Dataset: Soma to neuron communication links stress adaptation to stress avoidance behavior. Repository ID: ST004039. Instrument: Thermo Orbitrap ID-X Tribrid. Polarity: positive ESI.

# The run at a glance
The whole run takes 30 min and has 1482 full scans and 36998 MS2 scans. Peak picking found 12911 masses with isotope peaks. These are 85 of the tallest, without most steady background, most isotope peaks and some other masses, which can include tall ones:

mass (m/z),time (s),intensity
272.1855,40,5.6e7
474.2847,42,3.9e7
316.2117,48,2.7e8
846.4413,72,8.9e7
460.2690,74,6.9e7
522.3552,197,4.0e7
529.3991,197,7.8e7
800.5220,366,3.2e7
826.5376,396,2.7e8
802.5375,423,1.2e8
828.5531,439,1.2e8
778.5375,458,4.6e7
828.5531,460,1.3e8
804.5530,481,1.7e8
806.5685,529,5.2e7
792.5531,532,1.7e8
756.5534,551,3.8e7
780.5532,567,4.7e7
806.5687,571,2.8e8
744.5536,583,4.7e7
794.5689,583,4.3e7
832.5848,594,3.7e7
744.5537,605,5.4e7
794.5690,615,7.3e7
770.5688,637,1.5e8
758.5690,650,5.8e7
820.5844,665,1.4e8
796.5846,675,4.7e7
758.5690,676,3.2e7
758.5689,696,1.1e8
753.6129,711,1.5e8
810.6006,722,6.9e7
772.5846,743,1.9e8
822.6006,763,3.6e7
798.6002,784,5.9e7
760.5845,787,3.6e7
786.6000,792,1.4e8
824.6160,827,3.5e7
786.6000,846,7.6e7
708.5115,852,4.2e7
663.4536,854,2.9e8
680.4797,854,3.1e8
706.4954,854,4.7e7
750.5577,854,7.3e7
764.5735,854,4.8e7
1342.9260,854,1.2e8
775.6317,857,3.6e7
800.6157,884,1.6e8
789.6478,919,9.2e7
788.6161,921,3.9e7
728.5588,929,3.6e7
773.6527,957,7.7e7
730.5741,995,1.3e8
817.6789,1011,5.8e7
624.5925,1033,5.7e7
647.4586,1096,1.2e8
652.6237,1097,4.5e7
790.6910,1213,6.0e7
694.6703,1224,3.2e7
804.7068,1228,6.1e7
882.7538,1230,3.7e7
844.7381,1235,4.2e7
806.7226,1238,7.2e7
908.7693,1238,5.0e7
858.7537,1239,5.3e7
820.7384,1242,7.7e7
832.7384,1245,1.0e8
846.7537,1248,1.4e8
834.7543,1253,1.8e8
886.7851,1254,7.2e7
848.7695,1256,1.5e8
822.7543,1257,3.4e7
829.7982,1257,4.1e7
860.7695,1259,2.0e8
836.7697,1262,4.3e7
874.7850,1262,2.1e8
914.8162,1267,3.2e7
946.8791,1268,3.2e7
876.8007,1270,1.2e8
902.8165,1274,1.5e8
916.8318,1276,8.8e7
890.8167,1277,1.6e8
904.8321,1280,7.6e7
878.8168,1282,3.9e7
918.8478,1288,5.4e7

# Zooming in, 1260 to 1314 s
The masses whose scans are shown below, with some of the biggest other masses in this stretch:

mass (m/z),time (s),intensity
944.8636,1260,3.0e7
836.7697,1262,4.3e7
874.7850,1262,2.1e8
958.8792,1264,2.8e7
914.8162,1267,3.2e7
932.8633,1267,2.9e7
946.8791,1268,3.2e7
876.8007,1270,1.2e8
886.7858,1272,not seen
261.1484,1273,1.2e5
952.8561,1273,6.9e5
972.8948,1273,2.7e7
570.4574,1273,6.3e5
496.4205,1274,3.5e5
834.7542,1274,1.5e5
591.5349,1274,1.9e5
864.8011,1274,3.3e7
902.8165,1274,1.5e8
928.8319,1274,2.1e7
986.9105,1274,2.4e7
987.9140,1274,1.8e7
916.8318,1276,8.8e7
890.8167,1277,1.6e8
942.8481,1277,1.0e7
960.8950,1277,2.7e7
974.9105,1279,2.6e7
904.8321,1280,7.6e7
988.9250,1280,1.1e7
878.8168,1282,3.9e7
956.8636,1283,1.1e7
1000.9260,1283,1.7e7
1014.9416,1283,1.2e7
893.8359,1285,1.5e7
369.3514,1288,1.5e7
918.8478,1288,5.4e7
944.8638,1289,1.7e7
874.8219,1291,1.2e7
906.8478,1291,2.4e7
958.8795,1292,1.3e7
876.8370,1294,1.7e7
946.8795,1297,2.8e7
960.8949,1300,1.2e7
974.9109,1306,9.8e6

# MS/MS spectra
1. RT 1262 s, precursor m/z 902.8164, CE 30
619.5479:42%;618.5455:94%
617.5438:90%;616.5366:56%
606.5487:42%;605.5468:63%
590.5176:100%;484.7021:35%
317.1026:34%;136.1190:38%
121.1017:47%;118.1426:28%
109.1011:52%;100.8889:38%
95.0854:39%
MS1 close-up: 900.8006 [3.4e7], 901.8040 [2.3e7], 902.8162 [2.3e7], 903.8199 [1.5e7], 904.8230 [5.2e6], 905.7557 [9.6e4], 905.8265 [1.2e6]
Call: Ion formula probably C57H108NO6+.

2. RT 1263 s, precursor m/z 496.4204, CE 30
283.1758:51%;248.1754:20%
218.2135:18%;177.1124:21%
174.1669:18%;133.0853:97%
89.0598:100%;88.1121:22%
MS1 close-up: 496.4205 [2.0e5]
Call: Ion formula C26H58NO7+; adduct and structure open. Confidence 0.92.

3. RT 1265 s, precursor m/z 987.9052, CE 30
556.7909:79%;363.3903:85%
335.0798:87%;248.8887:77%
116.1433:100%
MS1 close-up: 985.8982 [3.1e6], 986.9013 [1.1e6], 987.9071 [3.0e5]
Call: Ion formula probably C62H119N2O6+. Another ion of the same compound would help confirm this.

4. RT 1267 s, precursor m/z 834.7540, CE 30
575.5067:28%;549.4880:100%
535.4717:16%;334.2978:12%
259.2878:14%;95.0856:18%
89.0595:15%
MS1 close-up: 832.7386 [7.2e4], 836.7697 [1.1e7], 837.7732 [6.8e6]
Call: Ion formula probably C52H100NO6+.
Assigned peaks: m/z 549.4880 C35H65O4+ | m/z 535.4717 C34H63O4+ | m/z 95.0856 C7H11+

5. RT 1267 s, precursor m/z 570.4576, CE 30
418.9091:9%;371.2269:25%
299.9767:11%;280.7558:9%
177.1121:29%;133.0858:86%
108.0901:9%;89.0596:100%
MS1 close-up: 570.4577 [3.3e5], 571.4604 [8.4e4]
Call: Likely formula C29H60O9 ([M+NH4]+, ion C29H64NO9+). Confidence 0.94.
Chance of each structure for C29H60O9 [M+NH4]+: 0.26 CCCCCCCCCCCC(C)OCCOCCOCCOCCOCCOCCOCCOCCO | 0.14 CCCCCCCCCCCCCOCCOCCOCCOCCOCCOCCOCCOCCO | 0.04 CCCCCCCCCCC(CC)OCCOCCOCCOCCOCCOCCOCCOCCO (in silico) | 0.03 CCCCCCC(CCCCCC)OCCOCCOCCOCCOCCOCCOCCOCCO (in silico) | 0.53 none of these
Assigned peaks: m/z 371.2269 C16H35O9+ | m/z 177.1121 C8H17O4+ | m/z 133.0858 C6H13O3+ | m/z 89.0596 C4H9O2+

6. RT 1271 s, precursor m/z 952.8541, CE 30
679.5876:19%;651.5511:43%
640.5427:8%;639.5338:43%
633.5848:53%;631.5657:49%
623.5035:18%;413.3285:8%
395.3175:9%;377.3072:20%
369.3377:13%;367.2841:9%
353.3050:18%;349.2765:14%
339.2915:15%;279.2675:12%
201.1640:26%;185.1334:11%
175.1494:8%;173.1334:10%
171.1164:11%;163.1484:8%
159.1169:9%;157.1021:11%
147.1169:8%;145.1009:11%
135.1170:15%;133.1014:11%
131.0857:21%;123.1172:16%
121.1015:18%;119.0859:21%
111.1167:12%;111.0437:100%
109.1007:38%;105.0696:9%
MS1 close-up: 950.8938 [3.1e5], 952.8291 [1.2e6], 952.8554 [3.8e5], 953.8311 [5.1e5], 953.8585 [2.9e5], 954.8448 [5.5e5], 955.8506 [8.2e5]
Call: Fragments with one fitting formula: 171.1164 C13H15+, 159.1169 C12H15+, 147.1169 C11H15+, 145.1009 C11H13+, 135.1170 C10H15+, 133.1014 C10H13+, 131.0857 C10H11+, 111.1167 C8H15+, 111.0437 C6H7O2+, 109.1007 C8H13+, 105.0696 C8H9+. No formula scored well. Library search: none. The spectrum may be mixed.

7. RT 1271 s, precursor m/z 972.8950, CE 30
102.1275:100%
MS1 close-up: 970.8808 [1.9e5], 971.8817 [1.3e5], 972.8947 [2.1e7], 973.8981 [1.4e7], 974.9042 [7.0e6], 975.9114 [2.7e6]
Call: Ion formula probably C62H118NO6+. This scan alone may not settle the call. Confidence 0.89.

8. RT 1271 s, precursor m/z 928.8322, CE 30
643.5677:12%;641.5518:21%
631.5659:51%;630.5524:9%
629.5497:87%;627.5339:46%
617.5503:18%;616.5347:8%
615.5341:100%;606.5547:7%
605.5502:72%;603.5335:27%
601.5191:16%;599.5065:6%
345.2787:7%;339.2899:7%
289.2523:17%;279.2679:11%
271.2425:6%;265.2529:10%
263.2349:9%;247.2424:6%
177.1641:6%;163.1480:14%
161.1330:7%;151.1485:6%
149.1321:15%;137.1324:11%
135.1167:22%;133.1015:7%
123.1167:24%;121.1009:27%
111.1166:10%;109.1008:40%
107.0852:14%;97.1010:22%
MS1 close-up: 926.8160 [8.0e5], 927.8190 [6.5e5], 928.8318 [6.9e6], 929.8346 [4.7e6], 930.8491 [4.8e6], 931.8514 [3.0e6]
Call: Level 3: TG 56:4 | C59H106O6 | [M+NH4]+.
Assigned peaks: m/z 631.5659 C41H75O4+ | m/z 629.5497 C41H73O4+ | m/z 627.5339 C41H71O4+ | m/z 617.5503 C40H73O4+ | m/z 615.5341 C40H71O4+ | m/z 605.5502 C39H73O4+ | m/z 603.5335 C39H71O4+ | m/z 601.5191 C39H69O4+ | m/z 345.2787 C23H37O2+ | m/z 289.2523 C20H33O+ | m/z 279.2679 C19H35O+ | m/z 265.2529 C18H33O+ | m/z 247.2424 C18H31+ | m/z 177.1641 C13H21+ | m/z 163.1480 C12H19+ | m/z 161.1330 C12H17+ | m/z 151.1485 C11H19+ | m/z 149.1321 C11H17+ | m/z 137.1324 C10H17+ | m/z 135.1167 C10H15+ | m/z 133.1015 C10H13+ | m/z 123.1167 C9H15+ | m/z 121.1009 C9H13+ | m/z 111.1166 C8H15+ | m/z 109.1008 C8H13+ | m/z 107.0852 C8H11+ | m/z 97.1010 C7H13+

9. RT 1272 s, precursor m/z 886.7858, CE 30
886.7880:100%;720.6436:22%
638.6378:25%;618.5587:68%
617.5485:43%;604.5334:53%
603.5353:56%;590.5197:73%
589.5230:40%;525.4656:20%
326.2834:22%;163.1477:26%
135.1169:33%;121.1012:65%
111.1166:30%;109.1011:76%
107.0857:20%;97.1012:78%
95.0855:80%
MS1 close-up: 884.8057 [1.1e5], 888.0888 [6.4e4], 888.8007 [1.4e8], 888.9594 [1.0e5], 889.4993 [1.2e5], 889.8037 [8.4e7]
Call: Ion formula C56H104NO6+; adduct and structure open. Confidence 0.96.
Assigned peaks: m/z 886.7880 C56H104NO6+ precursor | m/z 618.5587 C40H74O4+• | m/z 617.5485 C40H73O4+ | m/z 603.5353 C39H71O4+ | m/z 525.4656 C36H61O2+ | m/z 326.2834 C23H36N+ | m/z 163.1477 C12H19+ | m/z 135.1169 C10H15+ | m/z 121.1012 C9H13+ | m/z 111.1166 C8H15+ | m/z 109.1011 C8H13+ | m/z 107.0857 C8H11+ | m/z 97.1012 C7H13+ | m/z 95.0855 C7H11+

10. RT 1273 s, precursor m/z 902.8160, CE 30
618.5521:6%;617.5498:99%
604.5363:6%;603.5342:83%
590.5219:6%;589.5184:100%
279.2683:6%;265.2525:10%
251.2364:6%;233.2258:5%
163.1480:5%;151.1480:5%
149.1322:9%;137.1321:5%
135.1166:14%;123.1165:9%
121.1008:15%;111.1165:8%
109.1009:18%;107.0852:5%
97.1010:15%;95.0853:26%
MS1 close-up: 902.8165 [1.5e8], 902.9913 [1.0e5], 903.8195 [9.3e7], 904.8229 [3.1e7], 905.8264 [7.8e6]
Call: Lipid: TG 54:3 (C57H104O6, [M+NH4]+).
Assigned peaks: m/z 617.5498 C40H73O4+ | m/z 603.5342 C39H71O4+ | m/z 589.5184 C38H69O4+ | m/z 279.2683 C19H35O+ | m/z 265.2525 C18H33O+ | m/z 251.2364 C17H31O+ | m/z 233.2258 C17H29+ | m/z 163.1480 C12H19+ | m/z 151.1480 C11H19+ | m/z 149.1322 C11H17+ | m/z 137.1321 C10H17+ | m/z 135.1166 C10H15+ | m/z 123.1165 C9H15+ | m/z 121.1008 C9H13+ | m/z 111.1165 C8H15+ | m/z 109.1009 C8H13+ | m/z 107.0852 C8H11+ | m/z 97.1010 C7H13+ | m/z 95.0853 C7H11+

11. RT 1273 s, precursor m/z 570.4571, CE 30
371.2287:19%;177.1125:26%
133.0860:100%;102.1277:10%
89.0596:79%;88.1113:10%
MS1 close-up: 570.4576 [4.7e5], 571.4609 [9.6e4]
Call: Likely formula C29H60O9 ([M+NH4]+, ion C29H64NO9+). Confidence 0.95.
Chance of each structure for C29H60O9 [M+NH4]+: 0.26 CCCCCCCCCCCC(C)OCCOCCOCCOCCOCCOCCOCCOCCO | 0.14 CCCCCCCCCCCCCOCCOCCOCCOCCOCCOCCOCCOCCO | 0.04 CCCCCCCCCCC(CC)OCCOCCOCCOCCOCCOCCOCCOCCO (in silico) | 0.03 CCCCCCC(CCCCCC)OCCOCCOCCOCCOCCOCCOCCOCCO (in silico) | 0.53 none of these
Assigned peaks: m/z 177.1125 C8H17O4+ | m/z 133.0860 C6H13O3+ | m/z 89.0596 C4H9O2+

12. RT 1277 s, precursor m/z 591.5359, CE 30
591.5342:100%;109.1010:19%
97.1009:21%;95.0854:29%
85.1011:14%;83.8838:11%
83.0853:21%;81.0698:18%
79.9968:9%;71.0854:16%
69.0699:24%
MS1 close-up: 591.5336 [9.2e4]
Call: Ion formula C38H71O4+; adduct and structure open. Confidence 0.95.
Assigned peaks: m/z 591.5342 C38H71O4+ precursor | m/z 109.1010 C8H13+ | m/z 97.1009 C7H13+ | m/z 95.0854 C7H11+ | m/z 85.1011 C6H13+ | m/z 83.0853 C6H11+ | m/z 81.0698 C6H9+ | m/z 71.0854 C5H11+ | m/z 69.0699 C5H9+

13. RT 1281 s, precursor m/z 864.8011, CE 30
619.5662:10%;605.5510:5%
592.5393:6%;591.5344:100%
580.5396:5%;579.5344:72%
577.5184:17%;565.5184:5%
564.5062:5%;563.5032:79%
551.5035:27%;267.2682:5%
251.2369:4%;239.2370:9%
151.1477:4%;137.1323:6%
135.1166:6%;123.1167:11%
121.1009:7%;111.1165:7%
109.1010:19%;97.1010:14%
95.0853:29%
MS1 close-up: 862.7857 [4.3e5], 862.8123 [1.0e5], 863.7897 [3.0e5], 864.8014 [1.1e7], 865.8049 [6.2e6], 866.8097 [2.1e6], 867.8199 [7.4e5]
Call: triacylglycerol; TG 51:1; C54H102O6; [M+NH4]+.
Assigned peaks: m/z 619.5662 C40H75O4+ | m/z 591.5344 C38H71O4+ | m/z 579.5344 C37H71O4+ | m/z 577.5184 C37H69O4+ | m/z 565.5184 C36H69O4+ | m/z 563.5032 C36H67O4+ | m/z 551.5035 C35H67O4+ | m/z 267.2682 C18H35O+ | m/z 251.2369 C17H31O+ | m/z 239.2370 C16H31O+ | m/z 151.1477 C11H19+ | m/z 137.1323 C10H17+ | m/z 135.1166 C10H15+ | m/z 123.1167 C9H15+ | m/z 121.1009 C9H13+ | m/z 111.1165 C8H15+ | m/z 109.1010 C8H13+ | m/z 97.1010 C7H13+ | m/z 95.0853 C7H11+

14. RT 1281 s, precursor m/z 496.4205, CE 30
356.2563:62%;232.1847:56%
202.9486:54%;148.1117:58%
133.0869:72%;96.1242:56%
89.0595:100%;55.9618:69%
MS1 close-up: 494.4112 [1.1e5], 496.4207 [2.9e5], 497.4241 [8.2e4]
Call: Ion formula probably C26H58NO7+. Some main peaks are unassigned, so the spectrum may be mixed.

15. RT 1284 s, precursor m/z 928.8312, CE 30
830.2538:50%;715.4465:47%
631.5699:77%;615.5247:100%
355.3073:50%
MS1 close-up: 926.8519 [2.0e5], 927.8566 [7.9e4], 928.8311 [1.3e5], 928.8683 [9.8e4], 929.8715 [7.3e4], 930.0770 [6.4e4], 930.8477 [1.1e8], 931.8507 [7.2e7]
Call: Ion formula probably C59H110NO6+.

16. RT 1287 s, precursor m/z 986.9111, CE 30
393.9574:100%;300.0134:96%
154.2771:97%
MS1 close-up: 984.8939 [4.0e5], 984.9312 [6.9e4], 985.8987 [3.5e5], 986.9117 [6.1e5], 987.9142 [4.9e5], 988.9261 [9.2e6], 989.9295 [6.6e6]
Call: Ion formula probably C63H120NO6+. This scan alone may not settle the call. Some main peaks are unassigned, so the spectrum may be mixed.

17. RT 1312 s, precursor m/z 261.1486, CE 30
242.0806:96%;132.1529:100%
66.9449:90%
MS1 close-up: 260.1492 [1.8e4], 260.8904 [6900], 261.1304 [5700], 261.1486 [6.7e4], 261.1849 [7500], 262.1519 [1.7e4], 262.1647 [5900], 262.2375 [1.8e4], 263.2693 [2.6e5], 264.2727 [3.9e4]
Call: Ion formula probably C16H21O3+. Another ion of the same compound would help confirm this. Some main peaks are unassigned, so the spectrum may be mixed.

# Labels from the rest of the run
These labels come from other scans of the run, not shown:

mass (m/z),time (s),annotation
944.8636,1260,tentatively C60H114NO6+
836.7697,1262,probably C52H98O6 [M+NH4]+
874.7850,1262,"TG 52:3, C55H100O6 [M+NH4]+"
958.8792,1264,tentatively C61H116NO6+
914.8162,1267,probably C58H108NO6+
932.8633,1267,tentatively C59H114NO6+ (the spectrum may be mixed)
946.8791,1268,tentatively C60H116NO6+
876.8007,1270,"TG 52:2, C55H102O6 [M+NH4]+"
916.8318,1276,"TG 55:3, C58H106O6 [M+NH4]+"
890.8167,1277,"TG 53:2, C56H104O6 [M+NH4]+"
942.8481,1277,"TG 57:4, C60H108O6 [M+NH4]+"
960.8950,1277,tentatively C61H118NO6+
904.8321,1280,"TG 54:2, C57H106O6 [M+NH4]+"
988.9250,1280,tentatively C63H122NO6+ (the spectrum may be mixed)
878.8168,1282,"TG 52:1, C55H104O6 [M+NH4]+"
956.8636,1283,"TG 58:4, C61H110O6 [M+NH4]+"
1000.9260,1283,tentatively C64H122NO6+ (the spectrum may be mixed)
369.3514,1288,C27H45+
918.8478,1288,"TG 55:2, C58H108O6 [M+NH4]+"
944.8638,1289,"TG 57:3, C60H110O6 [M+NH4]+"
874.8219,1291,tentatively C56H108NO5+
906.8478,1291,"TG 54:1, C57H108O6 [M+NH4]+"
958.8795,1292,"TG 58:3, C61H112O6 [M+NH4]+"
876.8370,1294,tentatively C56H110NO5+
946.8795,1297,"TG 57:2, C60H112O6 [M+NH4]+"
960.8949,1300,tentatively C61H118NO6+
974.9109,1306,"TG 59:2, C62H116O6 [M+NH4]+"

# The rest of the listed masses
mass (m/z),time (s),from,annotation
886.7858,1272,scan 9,"C56H104NO6+ (not in the survey scan, so doubtful)"
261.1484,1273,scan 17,tentatively C16H21O3+ (the spectrum may be mixed)
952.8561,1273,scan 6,unknown
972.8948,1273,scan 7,tentatively C62H118NO6+
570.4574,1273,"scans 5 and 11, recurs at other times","probably C29H60O9 [M+NH4]+ (perhaps background, or a peak's tail)"
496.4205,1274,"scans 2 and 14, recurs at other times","C26H58NO7+ (perhaps background, or a peak's tail)"
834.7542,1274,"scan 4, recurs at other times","tentatively C52H100NO6+ (perhaps background, or a peak's tail)"
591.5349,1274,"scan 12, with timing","C38H71O4+, probably an in-source fragment of the molecule that gives 864.8011 (TG 51:1)"
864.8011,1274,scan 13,"TG 51:1, C54H102O6 [M+NH4]+"
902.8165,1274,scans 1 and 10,"TG 54:3, C57H104O6 [M+NH4]+"
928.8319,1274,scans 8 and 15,"TG 56:4, C59H106O6 [M+NH4]+"
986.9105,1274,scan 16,tentatively C63H120NO6+ (the spectrum may be mixed)
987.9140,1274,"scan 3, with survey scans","probably an isotope peak of 986.9105, and not the ion that its scan alone suggests"
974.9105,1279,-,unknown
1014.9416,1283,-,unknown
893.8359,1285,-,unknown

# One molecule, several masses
- At 1274 s, 2 masses probably come from one molecule, TG 51:1 (C54H102O6): 864.8011 [M+NH4]+ and 591.5349 fragment.